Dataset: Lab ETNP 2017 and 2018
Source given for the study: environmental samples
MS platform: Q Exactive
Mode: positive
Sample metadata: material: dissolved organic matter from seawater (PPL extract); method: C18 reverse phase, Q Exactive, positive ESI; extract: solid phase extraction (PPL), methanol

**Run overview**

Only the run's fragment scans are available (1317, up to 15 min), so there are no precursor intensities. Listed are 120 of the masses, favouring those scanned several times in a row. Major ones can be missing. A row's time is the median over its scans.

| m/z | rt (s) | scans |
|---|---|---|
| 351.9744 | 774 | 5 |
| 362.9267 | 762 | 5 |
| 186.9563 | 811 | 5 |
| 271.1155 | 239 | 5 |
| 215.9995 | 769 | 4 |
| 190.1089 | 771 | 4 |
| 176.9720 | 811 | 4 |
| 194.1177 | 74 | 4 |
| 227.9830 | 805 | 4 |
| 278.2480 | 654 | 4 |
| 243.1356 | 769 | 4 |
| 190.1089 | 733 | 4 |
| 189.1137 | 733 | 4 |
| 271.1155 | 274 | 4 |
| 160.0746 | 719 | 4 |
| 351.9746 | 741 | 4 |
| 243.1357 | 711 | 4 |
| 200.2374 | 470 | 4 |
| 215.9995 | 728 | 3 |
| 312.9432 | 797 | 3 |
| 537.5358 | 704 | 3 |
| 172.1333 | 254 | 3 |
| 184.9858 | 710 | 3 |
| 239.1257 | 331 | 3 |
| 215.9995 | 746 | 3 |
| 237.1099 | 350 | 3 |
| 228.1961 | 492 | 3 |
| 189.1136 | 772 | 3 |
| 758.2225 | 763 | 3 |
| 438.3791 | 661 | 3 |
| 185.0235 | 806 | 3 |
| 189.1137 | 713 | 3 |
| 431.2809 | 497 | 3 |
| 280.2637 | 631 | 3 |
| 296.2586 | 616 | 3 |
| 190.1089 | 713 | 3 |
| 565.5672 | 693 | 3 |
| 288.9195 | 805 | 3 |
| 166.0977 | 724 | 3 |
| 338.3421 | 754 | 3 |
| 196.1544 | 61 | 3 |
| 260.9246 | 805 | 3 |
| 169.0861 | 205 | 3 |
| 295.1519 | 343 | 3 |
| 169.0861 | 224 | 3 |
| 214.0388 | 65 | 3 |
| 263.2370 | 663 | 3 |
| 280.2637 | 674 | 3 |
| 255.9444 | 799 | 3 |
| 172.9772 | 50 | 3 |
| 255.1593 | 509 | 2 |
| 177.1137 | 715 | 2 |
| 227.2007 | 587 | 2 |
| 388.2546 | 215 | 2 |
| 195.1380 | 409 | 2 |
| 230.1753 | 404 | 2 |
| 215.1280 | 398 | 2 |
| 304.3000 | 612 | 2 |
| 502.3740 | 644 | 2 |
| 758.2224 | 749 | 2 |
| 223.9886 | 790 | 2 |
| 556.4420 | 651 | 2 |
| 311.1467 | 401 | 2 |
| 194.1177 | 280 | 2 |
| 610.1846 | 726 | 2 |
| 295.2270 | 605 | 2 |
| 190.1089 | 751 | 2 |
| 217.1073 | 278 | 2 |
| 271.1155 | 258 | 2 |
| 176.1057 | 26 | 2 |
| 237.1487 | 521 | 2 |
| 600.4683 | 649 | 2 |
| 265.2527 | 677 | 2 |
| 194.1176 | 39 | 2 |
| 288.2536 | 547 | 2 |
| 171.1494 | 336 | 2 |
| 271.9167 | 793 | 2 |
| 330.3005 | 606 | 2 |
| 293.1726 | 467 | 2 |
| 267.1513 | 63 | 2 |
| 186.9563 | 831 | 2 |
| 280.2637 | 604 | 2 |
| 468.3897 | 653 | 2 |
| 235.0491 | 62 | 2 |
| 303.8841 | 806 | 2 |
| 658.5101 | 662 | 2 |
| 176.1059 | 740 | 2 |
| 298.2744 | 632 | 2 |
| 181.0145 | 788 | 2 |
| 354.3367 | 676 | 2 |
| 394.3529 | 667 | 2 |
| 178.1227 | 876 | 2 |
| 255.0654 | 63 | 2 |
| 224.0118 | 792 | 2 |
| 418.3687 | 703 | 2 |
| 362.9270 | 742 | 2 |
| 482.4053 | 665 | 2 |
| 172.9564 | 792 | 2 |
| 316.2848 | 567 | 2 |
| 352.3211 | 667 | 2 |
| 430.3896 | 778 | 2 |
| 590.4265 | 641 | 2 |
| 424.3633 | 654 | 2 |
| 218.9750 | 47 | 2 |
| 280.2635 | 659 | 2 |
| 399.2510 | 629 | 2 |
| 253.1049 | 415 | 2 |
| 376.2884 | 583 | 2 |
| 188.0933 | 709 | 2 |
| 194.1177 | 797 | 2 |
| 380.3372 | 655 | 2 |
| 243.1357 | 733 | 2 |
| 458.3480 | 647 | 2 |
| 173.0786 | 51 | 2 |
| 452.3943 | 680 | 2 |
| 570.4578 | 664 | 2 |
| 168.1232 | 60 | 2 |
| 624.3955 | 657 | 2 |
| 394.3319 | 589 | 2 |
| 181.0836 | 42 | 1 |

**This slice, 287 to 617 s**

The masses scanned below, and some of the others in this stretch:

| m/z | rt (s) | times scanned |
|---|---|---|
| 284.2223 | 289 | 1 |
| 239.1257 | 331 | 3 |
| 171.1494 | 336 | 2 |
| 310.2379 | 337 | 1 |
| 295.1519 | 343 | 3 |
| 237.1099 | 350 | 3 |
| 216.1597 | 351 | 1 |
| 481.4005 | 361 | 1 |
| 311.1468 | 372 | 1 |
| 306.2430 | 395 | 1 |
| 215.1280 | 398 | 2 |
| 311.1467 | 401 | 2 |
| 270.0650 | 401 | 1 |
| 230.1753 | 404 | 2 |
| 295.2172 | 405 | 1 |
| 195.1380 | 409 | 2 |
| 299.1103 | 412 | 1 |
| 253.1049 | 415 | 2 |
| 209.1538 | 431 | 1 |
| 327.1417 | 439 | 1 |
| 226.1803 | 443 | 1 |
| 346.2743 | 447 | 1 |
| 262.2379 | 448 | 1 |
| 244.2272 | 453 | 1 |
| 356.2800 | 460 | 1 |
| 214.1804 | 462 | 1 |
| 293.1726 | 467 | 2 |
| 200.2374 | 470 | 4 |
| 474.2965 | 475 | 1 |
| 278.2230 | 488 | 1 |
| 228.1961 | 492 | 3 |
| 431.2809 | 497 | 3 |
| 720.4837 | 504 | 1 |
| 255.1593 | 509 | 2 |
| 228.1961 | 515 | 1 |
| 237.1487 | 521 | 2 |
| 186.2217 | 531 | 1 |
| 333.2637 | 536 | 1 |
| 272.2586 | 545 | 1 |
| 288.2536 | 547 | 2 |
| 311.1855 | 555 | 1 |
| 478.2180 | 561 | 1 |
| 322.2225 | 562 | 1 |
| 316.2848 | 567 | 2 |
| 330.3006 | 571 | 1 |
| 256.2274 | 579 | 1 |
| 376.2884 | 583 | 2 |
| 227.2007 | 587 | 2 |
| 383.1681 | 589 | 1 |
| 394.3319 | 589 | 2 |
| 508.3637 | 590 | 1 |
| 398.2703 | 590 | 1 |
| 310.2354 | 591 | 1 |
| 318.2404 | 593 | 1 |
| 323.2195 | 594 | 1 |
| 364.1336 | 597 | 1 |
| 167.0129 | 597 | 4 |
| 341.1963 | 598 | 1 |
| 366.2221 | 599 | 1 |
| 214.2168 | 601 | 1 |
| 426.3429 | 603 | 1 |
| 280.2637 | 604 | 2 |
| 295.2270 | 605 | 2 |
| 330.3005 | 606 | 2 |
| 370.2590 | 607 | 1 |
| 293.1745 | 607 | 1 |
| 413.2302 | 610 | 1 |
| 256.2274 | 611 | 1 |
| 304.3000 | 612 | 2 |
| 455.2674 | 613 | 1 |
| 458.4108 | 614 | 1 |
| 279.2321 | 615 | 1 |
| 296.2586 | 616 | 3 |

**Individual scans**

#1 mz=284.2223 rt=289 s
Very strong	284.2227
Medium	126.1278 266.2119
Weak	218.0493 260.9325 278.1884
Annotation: Likely formula C16H29NO3 ([M+H]+, ion C16H30NO3+).
Assigned peaks:
- 284.2227 precursor
- 266.2119 C16H28NO2+ loss of H2O
- 126.1278 C8H16N+ loss of C8H14O3

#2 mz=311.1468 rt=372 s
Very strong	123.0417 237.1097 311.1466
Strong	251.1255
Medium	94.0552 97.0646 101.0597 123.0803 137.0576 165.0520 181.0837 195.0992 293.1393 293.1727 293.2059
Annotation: Likely formula C14H24O6 ([M+Na]+, ion C14H24NaO6+).
Assigned peaks:
- 311.1466 precursor
- 251.1255 C12H20NaO4+ loss of C2H4O2
- 237.1097 C11H18NaO4+ loss of C3H6O2
- 195.0992 C9H16NaO3+ loss of C5H8O3
- 181.0837 C8H14NaO3+ loss of C6H10O3
- 165.0520 C7H10NaO3+ loss of C7H14O3
- 137.0576 C6H10NaO2+ loss of C8H14O4
- 123.0803 C8H11O+ loss of C6H13NaO5
- 123.0417 C5H8NaO2+ loss of C9H16O4
- 101.0597 C5H9O2+
- 97.0646 C6H9O+

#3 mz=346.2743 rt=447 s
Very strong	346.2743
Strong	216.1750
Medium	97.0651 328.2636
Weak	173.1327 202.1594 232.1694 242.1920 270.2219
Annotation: Likely formula C22H35NO2 ([M+H]+, ion C22H36NO2+).
Assigned peaks:
- 346.2743 precursor
- 328.2636 C22H34NO+ loss of H2O
- 270.2219 C19H28N+ loss of C3H8O2
- 216.1750 C15H22N+ loss of C7H14O2
- 97.0651 C6H9O+

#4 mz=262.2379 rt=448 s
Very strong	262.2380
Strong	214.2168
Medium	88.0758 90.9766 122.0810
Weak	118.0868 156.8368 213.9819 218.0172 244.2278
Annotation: Best ion formula, uncertain: C14H32NO3+.
Chance of each structure for C14H32NO3 [M]+:
- CCCCCCCCCC[N+](O)(CCO)CCO (in silico), p=14%
- other, p=86%
Assigned peaks:
- 262.2380 precursor
- 244.2278 C14H30NO2+ loss of H2O
- 214.2168 C13H28NO+ loss of CH4O2
- 122.0810 C4H12NO3+ loss of C10H20
- 118.0868 C5H12NO2+ loss of C9H20O
- 88.0758 C4H10NO+ loss of C10H22O2

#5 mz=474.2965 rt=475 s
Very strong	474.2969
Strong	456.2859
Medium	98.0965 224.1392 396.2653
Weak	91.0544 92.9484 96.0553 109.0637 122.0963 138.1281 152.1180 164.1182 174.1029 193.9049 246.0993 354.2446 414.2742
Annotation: Likely formula C26H39N3O5 ([M+H]+, ion C26H40N3O5+).
Chance of each structure for C26H39N3O5 [M+H]+:
- CNC(=N)NCC1CC2CC(C=CC2(O)CC(CCc2ccc(O)c(OC)c2)OC(C)=O)C1C, p=24%
- other, p=76%
Assigned peaks:
- 474.2969 precursor
- 456.2859 C26H38N3O4+ loss of H2O
- 414.2742 C24H36N3O3+ loss of C2H4O2
- 396.2653 C24H34N3O2+ loss of C2H6O3
- 224.1392 C11H18N3O2+
- 174.1029 C10H12N3+
- 164.1182 C9H14N3+
- 152.1180 C8H14N3+
- 138.1281 C9H16N+
- 122.0963 C8H12N+
- 98.0965 C6H12N+
- 96.0553 C4H6N3+
- 91.0544 C7H7+

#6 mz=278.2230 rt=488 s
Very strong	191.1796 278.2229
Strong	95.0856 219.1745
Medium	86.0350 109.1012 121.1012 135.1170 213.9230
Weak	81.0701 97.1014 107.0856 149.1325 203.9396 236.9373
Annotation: Best ion formula, uncertain: C16H28N3O+.
Assigned peaks:
- 278.2229 precursor
- 219.1745 C15H23O+ loss of CH5N3
- 191.1796 C14H23+ loss of C2H5N3O
- 149.1325 C11H17+ loss of C5H11N3O
- 135.1170 C10H15+ loss of C6H13N3O
- 121.1012 C9H13+ loss of C7H15N3O
- 109.1012 C8H13+ loss of C8H15N3O
- 107.0856 C8H11+ loss of C8H17N3O
- 97.1014 C7H13+ loss of C9H15N3O
- 95.0856 C7H11+ loss of C9H17N3O

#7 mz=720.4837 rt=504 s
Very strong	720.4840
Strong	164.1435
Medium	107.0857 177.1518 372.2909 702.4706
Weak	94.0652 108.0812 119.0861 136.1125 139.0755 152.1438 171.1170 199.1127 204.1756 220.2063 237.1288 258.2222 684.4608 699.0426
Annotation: Likely formula C44H65NO7 ([M+H]+, ion C44H66NO7+). Likely class: Azepines.
Chance of each structure for C44H65NO7 [M+H]+:
- C=C1CCCC2=NCC(C)C(C)CC23CCC(C2(C)C=C(C)C(=O)O2)=C(C)C3C=C(C)C(O)CC2OC3(CCC4(OC(CCC4(C)O)C1)O3)CC2C, p=48%
- other, p=52%
Assigned peaks:
- 720.4840 precursor
- 684.4608 C44H62NO5+ loss of 2 H2O
- 372.2909 C24H38NO2+
- 258.2222 C18H28N+
- 220.2063 C15H26N+
- 204.1756 C14H22N+
- 199.1127 C14H15O+
- 177.1518 C12H19N+•
- 171.1170 C13H15+
- 164.1435 C11H18N+
- 136.1125 C9H14N+
- 119.0861 C9H11+
- 108.0812 C7H10N+
- 107.0857 C8H11+

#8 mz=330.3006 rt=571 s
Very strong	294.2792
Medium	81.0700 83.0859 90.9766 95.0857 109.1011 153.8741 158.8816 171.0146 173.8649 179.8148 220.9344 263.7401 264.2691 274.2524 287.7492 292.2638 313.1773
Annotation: The ion is C19H40NO3+.
Chance of each structure for C19H39NO3 [M+H]+:
- Penaresidin B, CC(C)CC(O)CCCCCCCCCCC1NC(CO)C1O, p=6%
- Penaresidin A, CCC(C)C(O)CCCCCCCCCCC1NC(CO)C1O, p=5%
- other, p=89%
Assigned peaks:
- 294.2792 C19H36NO+ loss of 2 H2O
- 264.2691 C18H34N+
- 109.1011 C8H13+
- 95.0857 C7H11+
- 83.0859 C6H11+
- 81.0700 C6H9+

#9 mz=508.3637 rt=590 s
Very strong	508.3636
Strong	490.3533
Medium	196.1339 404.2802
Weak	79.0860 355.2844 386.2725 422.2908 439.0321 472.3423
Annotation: Best ion formula, uncertain: C29H50NO6+.
Assigned peaks:
- 508.3636 precursor
- 490.3533 C29H48NO5+ loss of H2O
- 472.3423 C29H46NO4+ loss of 2 H2O
- 422.2908 C24H40NO5+ loss of C5H10O
- 404.2802 C24H38NO4+ loss of C5H12O2
- 355.2844 C21H39O4+ loss of C8H11NO2
- 196.1339 C11H18NO2+

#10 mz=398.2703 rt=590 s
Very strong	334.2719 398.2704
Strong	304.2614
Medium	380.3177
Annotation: Best ion formula, uncertain: C20H41NNaO3S+.
Assigned peaks:
- 398.2704 precursor
- 334.2719 C19H37NNaO2+ loss of CH4OS
- 304.2614 C18H35NNaO+ loss of C2H6O2S

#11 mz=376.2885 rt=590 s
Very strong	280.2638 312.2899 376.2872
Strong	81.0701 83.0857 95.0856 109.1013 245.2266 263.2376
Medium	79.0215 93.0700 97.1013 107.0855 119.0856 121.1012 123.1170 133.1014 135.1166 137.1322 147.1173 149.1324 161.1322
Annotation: Formula candidates: C20H42NO3S+ 0.87. The first would be C20H41NO3S as [M+H]+. Under C20H42NO3S+: fragments: 312.2899 C19H38NO2+, 280.2638 C18H34NO+, 263.2376 C18H31O+, 245.2266 C18H29+, 161.1322 C12H17+, 149.1324 C11H17+, 147.1173 C11H15+, 137.1322 C10H17+, 135.1166 C10H15+, 133.1014 C10H13+, 123.1170 C9H15+, 121.1012 C9H13+, 119.0856 C9H11+, 109.1013 C8H13+, 107.0855 C8H11+, 97.1013 C7H13+, 95.0856 C7H11+, 93.0700 C7H9+, 83.0857 C6H11+, 81.0701 C6H9+, 79.0215 C2H7OS+.

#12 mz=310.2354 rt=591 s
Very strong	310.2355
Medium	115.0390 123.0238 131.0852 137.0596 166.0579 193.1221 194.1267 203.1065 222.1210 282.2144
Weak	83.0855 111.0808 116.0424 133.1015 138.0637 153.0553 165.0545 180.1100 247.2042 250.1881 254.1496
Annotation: The ion is C16H33NNaO3+. This ion alone may not settle the call.

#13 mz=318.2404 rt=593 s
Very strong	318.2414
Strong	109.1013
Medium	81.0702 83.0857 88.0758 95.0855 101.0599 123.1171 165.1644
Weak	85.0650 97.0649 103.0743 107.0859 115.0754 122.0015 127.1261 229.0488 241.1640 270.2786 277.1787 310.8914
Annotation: The ion is C18H33NNaO2+. This ion alone may not settle the call.
Assigned peaks:
- 318.2414 precursor
- 165.1644 C12H21+ loss of C6H12NNaO2
- 123.1171 C9H15+ loss of C9H18NNaO2
- 115.0754 C6H11O2+
- 109.1013 C8H13+
- 107.0859 C8H11+
- 101.0599 C5H9O2+
- 97.0649 C6H9O+
- 95.0855 C7H11+
- 88.0758 C4H10NO+
- 85.0650 C5H9O+
- 83.0857 C6H11+
- 81.0702 C6H9+

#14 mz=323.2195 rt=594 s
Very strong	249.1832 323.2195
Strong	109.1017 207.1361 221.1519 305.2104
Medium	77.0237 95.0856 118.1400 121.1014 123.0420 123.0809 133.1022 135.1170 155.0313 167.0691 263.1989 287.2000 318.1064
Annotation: Best ion formula, uncertain: C17H32NaO4+.
Assigned peaks:
- 323.2195 precursor
- 263.1989 C15H28NaO2+ loss of C2H4O2
- 249.1832 C14H26NaO2+ loss of C3H6O2
- 221.1519 C12H22NaO2+ loss of C5H10O2
- 207.1361 C11H20NaO2+ loss of C6H12O2
- 155.0313 C5H8NaO4+ loss of C12H24
- 135.1170 C10H15+
- 133.1022 C10H13+
- 123.0809 C8H11O+
- 123.0420 C5H8NaO2+
- 121.1014 C9H13+
- 109.1017 C8H13+
- 95.0856 C7H11+
- 77.0237 C2H5O3+

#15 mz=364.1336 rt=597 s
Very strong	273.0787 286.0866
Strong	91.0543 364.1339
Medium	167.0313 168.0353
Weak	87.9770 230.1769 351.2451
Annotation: Best ion formula, uncertain: C25H18NO2+.
Assigned peaks:
- 364.1339 precursor
- 286.0866 C19H12NO2+ loss of C6H6
- 273.0787 C18H11NO2+•
- 91.0543 C7H7+

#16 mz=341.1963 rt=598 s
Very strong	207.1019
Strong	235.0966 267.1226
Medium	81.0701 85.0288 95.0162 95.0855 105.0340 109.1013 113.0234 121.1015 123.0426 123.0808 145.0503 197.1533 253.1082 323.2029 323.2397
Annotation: Likely formula C18H28O6 ([M+H]+, ion C18H29O6+).
Assigned peaks:
- 267.1226 C14H19O5+ loss of C4H10O
- 253.1082 C13H17O5+ loss of C5H12O
- 207.1019 C12H15O3+ loss of C6H14O3
- 197.1533 C12H21O2+ loss of C6H8O4
- 145.0503 C6H9O4+ loss of C12H20O2
- 123.0808 C8H11O+
- 121.1015 C9H13+
- 113.0234 C5H5O3+
- 109.1013 C8H13+
- 105.0340 C7H5O+
- 95.0855 C7H11+
- 85.0288 C4H5O2+
- 81.0701 C6H9+

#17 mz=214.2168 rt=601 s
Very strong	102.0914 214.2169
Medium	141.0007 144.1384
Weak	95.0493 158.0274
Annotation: Likely formula C13H27NO ([M+H]+, ion C13H28NO+). Likely class: Fatty Acyls.
Chance of each structure for C13H27NO [M+H]+:
- N-octylpentanamide, CCCCCCCCNC(=O)CCCC, p=6%
- 3-methyl-N-octylbutanamide, CCCCCCCCNC(=O)CC(C)C, p=5%
- other, p=89%
Assigned peaks:
- 214.2169 precursor
- 144.1384 C8H18NO+ loss of C5H10
- 102.0914 C5H12NO+ loss of C8H16

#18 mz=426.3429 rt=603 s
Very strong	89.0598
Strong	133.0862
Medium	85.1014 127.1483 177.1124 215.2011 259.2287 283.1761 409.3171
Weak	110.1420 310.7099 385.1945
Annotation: Tentatively CCCCCCCCCOCCOCCOCCOCCOCCOCCO (C21H44O7, [M+NH4]+). Likely class: Organooxygen compounds.
Chance of each structure for C21H44O7 [M+NH4]+:
- CCCCCCCCCOCCOCCOCCOCCOCCOCCO, p=65%
- other, p=35%
Assigned peaks:
- 409.3171 C21H45O7+ loss of NH3
- 283.1761 C12H27O7+ loss of C9H21N
- 215.2011 C13H27O2+
- 177.1124 C8H17O4+
- 133.0862 C6H13O3+
- 127.1483 C9H19+
- 89.0598 C4H9O2+
- 85.1014 C6H13+

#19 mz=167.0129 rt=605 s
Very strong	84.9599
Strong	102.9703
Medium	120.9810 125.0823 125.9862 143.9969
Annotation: Likely inorganic or metal-containing ion.

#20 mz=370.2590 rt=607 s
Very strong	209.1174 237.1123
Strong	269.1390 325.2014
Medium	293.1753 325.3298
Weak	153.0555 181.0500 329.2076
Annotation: Best ion formula, uncertain: C20H36NO5+.
Assigned peaks:
- 325.2014 C18H29O5+ loss of C2H7N
- 293.1753 C17H25O4+
- 269.1390 C14H21O5+ loss of C6H15N
- 209.1174 C12H17O3+ loss of C8H19NO2
- 181.0500 C9H9O4+

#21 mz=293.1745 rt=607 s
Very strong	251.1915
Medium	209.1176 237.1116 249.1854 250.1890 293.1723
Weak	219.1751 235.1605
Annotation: Likely formula C17H24O4 ([M+H]+, ion C17H25O4+). Some main peaks are unassigned, so the spectrum may be mixed.

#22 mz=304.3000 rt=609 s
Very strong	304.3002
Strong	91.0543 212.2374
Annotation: Benzododecinium, CCCCCCCCCCCC[N+](C)(C)Cc1ccccc1 or a close isomer (C21H38N, [M]+).
Assigned peaks:
- 304.3002 precursor
- 212.2374 C14H30N+ loss of C7H8
- 91.0543 C7H7+

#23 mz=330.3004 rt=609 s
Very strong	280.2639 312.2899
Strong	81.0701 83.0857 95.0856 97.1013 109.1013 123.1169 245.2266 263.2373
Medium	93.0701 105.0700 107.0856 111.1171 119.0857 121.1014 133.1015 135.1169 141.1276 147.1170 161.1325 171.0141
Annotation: The ion is C19H40NO3+. Likely class: Fatty Acyls.
Assigned peaks:
- 312.2899 C19H38NO2+ loss of H2O
- 280.2639 C18H34NO+
- 263.2373 C18H31O+
- 245.2266 C18H29+
- 161.1325 C12H17+
- 147.1170 C11H15+
- 141.1276 C9H17O+ loss of C10H23NO2
- 135.1169 C10H15+
- 133.1015 C10H13+
- 123.1169 C9H15+
- 121.1014 C9H13+
- 119.0857 C9H11+
- 111.1171 C8H15+
- 109.1013 C8H13+
- 107.0856 C8H11+
- 105.0700 C8H9+
- 97.1013 C7H13+
- 95.0856 C7H11+
- 93.0701 C7H9+
- 83.0857 C6H11+
- 81.0701 C6H9+

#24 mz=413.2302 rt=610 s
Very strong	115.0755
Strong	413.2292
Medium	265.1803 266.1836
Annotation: Likely formula C18H37O8P ([M+H]+, ion C18H38O8P+). Likely class: Organic phosphoric acids and derivatives. This ion alone may not settle the call.
Assigned peaks:
- 413.2292 precursor
- 265.1803 C16H25O3+
- 115.0755 C6H11O2+

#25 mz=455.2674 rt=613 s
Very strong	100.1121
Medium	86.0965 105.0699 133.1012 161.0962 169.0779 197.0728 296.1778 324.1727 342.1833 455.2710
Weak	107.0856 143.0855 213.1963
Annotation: Fragments with one fitting formula: 133.1012 C10H13+, 105.0699 C8H9+, 100.1121 C6H14N+, 86.0965 C5H12N+.

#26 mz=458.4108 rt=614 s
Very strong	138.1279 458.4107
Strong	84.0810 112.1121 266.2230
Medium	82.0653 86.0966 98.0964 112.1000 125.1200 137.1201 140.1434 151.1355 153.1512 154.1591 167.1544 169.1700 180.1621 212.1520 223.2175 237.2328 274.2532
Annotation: Formula candidates: C29H52N3O+ 0.53. The first would be C29H51N3O as [M+H]+. Under C29H52N3O+: assigned product ions: 274.2532 C19H32N+, 266.2230 C15H28N3O+, 237.2328 C15H29N2+, 223.2175 C14H27N2+, 169.1700 C10H21N2+, 167.1544 C10H19N2+, 154.1591 C10H20N+, 140.1434 C9H18N+, 138.1279 C9H16N+, 112.1121 C7H14N+, 98.0964 C6H12N+, 86.0966 C5H12N+, 84.0810 C5H10N+, 82.0653 C5H8N+.

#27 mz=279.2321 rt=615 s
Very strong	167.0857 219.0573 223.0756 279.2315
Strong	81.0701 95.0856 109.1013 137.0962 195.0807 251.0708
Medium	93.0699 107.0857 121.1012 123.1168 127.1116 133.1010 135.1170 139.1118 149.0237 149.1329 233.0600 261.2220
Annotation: The ion is C18H31O2+. This scan alone may not settle the call.

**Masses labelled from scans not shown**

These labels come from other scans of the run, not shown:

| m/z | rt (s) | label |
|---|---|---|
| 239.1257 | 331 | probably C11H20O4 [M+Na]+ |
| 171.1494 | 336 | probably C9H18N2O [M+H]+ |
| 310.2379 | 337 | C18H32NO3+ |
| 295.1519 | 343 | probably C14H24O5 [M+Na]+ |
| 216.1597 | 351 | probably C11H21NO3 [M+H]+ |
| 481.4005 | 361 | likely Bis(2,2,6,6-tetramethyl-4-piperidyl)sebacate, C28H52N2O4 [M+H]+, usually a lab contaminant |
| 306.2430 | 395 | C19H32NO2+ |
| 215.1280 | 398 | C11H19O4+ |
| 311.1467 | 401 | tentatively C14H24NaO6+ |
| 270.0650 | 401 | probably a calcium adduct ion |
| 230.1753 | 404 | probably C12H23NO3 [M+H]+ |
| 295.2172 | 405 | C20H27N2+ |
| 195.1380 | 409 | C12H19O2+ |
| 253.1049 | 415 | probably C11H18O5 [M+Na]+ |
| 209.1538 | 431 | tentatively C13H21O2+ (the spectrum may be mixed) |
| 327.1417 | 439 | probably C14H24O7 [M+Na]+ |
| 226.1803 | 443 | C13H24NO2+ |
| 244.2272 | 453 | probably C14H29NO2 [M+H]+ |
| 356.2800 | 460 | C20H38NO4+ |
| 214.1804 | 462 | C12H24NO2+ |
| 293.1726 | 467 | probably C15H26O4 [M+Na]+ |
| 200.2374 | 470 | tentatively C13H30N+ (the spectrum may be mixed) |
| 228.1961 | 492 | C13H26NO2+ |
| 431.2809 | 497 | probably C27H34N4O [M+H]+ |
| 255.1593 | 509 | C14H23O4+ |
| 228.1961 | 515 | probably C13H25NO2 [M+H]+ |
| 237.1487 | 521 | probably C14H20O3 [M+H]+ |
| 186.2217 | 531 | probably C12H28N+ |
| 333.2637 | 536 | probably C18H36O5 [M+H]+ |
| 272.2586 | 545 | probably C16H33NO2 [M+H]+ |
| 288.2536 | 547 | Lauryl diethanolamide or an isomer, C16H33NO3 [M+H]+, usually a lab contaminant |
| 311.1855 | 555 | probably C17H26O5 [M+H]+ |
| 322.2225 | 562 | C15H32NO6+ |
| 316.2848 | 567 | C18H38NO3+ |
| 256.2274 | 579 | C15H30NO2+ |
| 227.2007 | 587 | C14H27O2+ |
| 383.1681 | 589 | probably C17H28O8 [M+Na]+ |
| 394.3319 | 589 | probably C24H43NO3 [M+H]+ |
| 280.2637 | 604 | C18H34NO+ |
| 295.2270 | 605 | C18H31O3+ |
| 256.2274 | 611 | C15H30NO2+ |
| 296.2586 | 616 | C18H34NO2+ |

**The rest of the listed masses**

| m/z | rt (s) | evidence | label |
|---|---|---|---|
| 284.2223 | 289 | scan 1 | probably C16H29NO3 [M+H]+ |
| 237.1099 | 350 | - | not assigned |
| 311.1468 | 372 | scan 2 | probably C14H24O6 [M+Na]+ |
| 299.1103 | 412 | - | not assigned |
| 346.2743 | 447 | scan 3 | probably C22H35NO2 [M+H]+ |
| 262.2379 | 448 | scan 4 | tentatively C14H32NO3+ |
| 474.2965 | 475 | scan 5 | probably C26H39N3O5 [M+H]+ |
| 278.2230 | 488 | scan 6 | tentatively C16H28N3O+ |
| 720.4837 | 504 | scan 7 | probably C44H65NO7 [M+H]+ |
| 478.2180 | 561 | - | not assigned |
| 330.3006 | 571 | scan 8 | C19H40NO3+ |
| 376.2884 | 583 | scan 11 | not assigned |
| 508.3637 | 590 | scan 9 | tentatively C29H50NO6+ |
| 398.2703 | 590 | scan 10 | tentatively C20H41NNaO3S+ |
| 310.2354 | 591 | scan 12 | probably C16H33NNaO3+ |
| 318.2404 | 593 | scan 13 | probably C18H33NNaO2+ |
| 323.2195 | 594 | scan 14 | tentatively C17H32NaO4+ |
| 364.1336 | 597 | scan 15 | tentatively C25H18NO2+ |
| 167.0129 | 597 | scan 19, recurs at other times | probably an inorganic or metal-containing ion (perhaps background, or a peak's tail) |
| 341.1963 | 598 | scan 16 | probably C18H28O6 [M+H]+ |
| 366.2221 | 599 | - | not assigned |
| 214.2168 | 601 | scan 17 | probably C13H27NO [M+H]+ |
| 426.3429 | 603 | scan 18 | tentatively CCCCCCCCCOCCOCCOCCOCCOCCOCCO, C21H44O7 [M+NH4]+, usually a lab contaminant |
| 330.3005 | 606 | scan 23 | C19H40NO3+ |
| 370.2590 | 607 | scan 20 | tentatively C20H36NO5+ |
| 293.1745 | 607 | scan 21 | probably C17H24O4 [M+H]+ (the spectrum may be mixed) |
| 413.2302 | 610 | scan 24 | probably C18H37O8P [M+H]+ |
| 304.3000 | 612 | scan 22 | Benzododecinium or an isomer, C21H38N [M]+, usually a lab contaminant |
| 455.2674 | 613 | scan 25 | not assigned |
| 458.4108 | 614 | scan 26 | not assigned |
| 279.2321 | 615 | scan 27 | probably C18H31O2+ |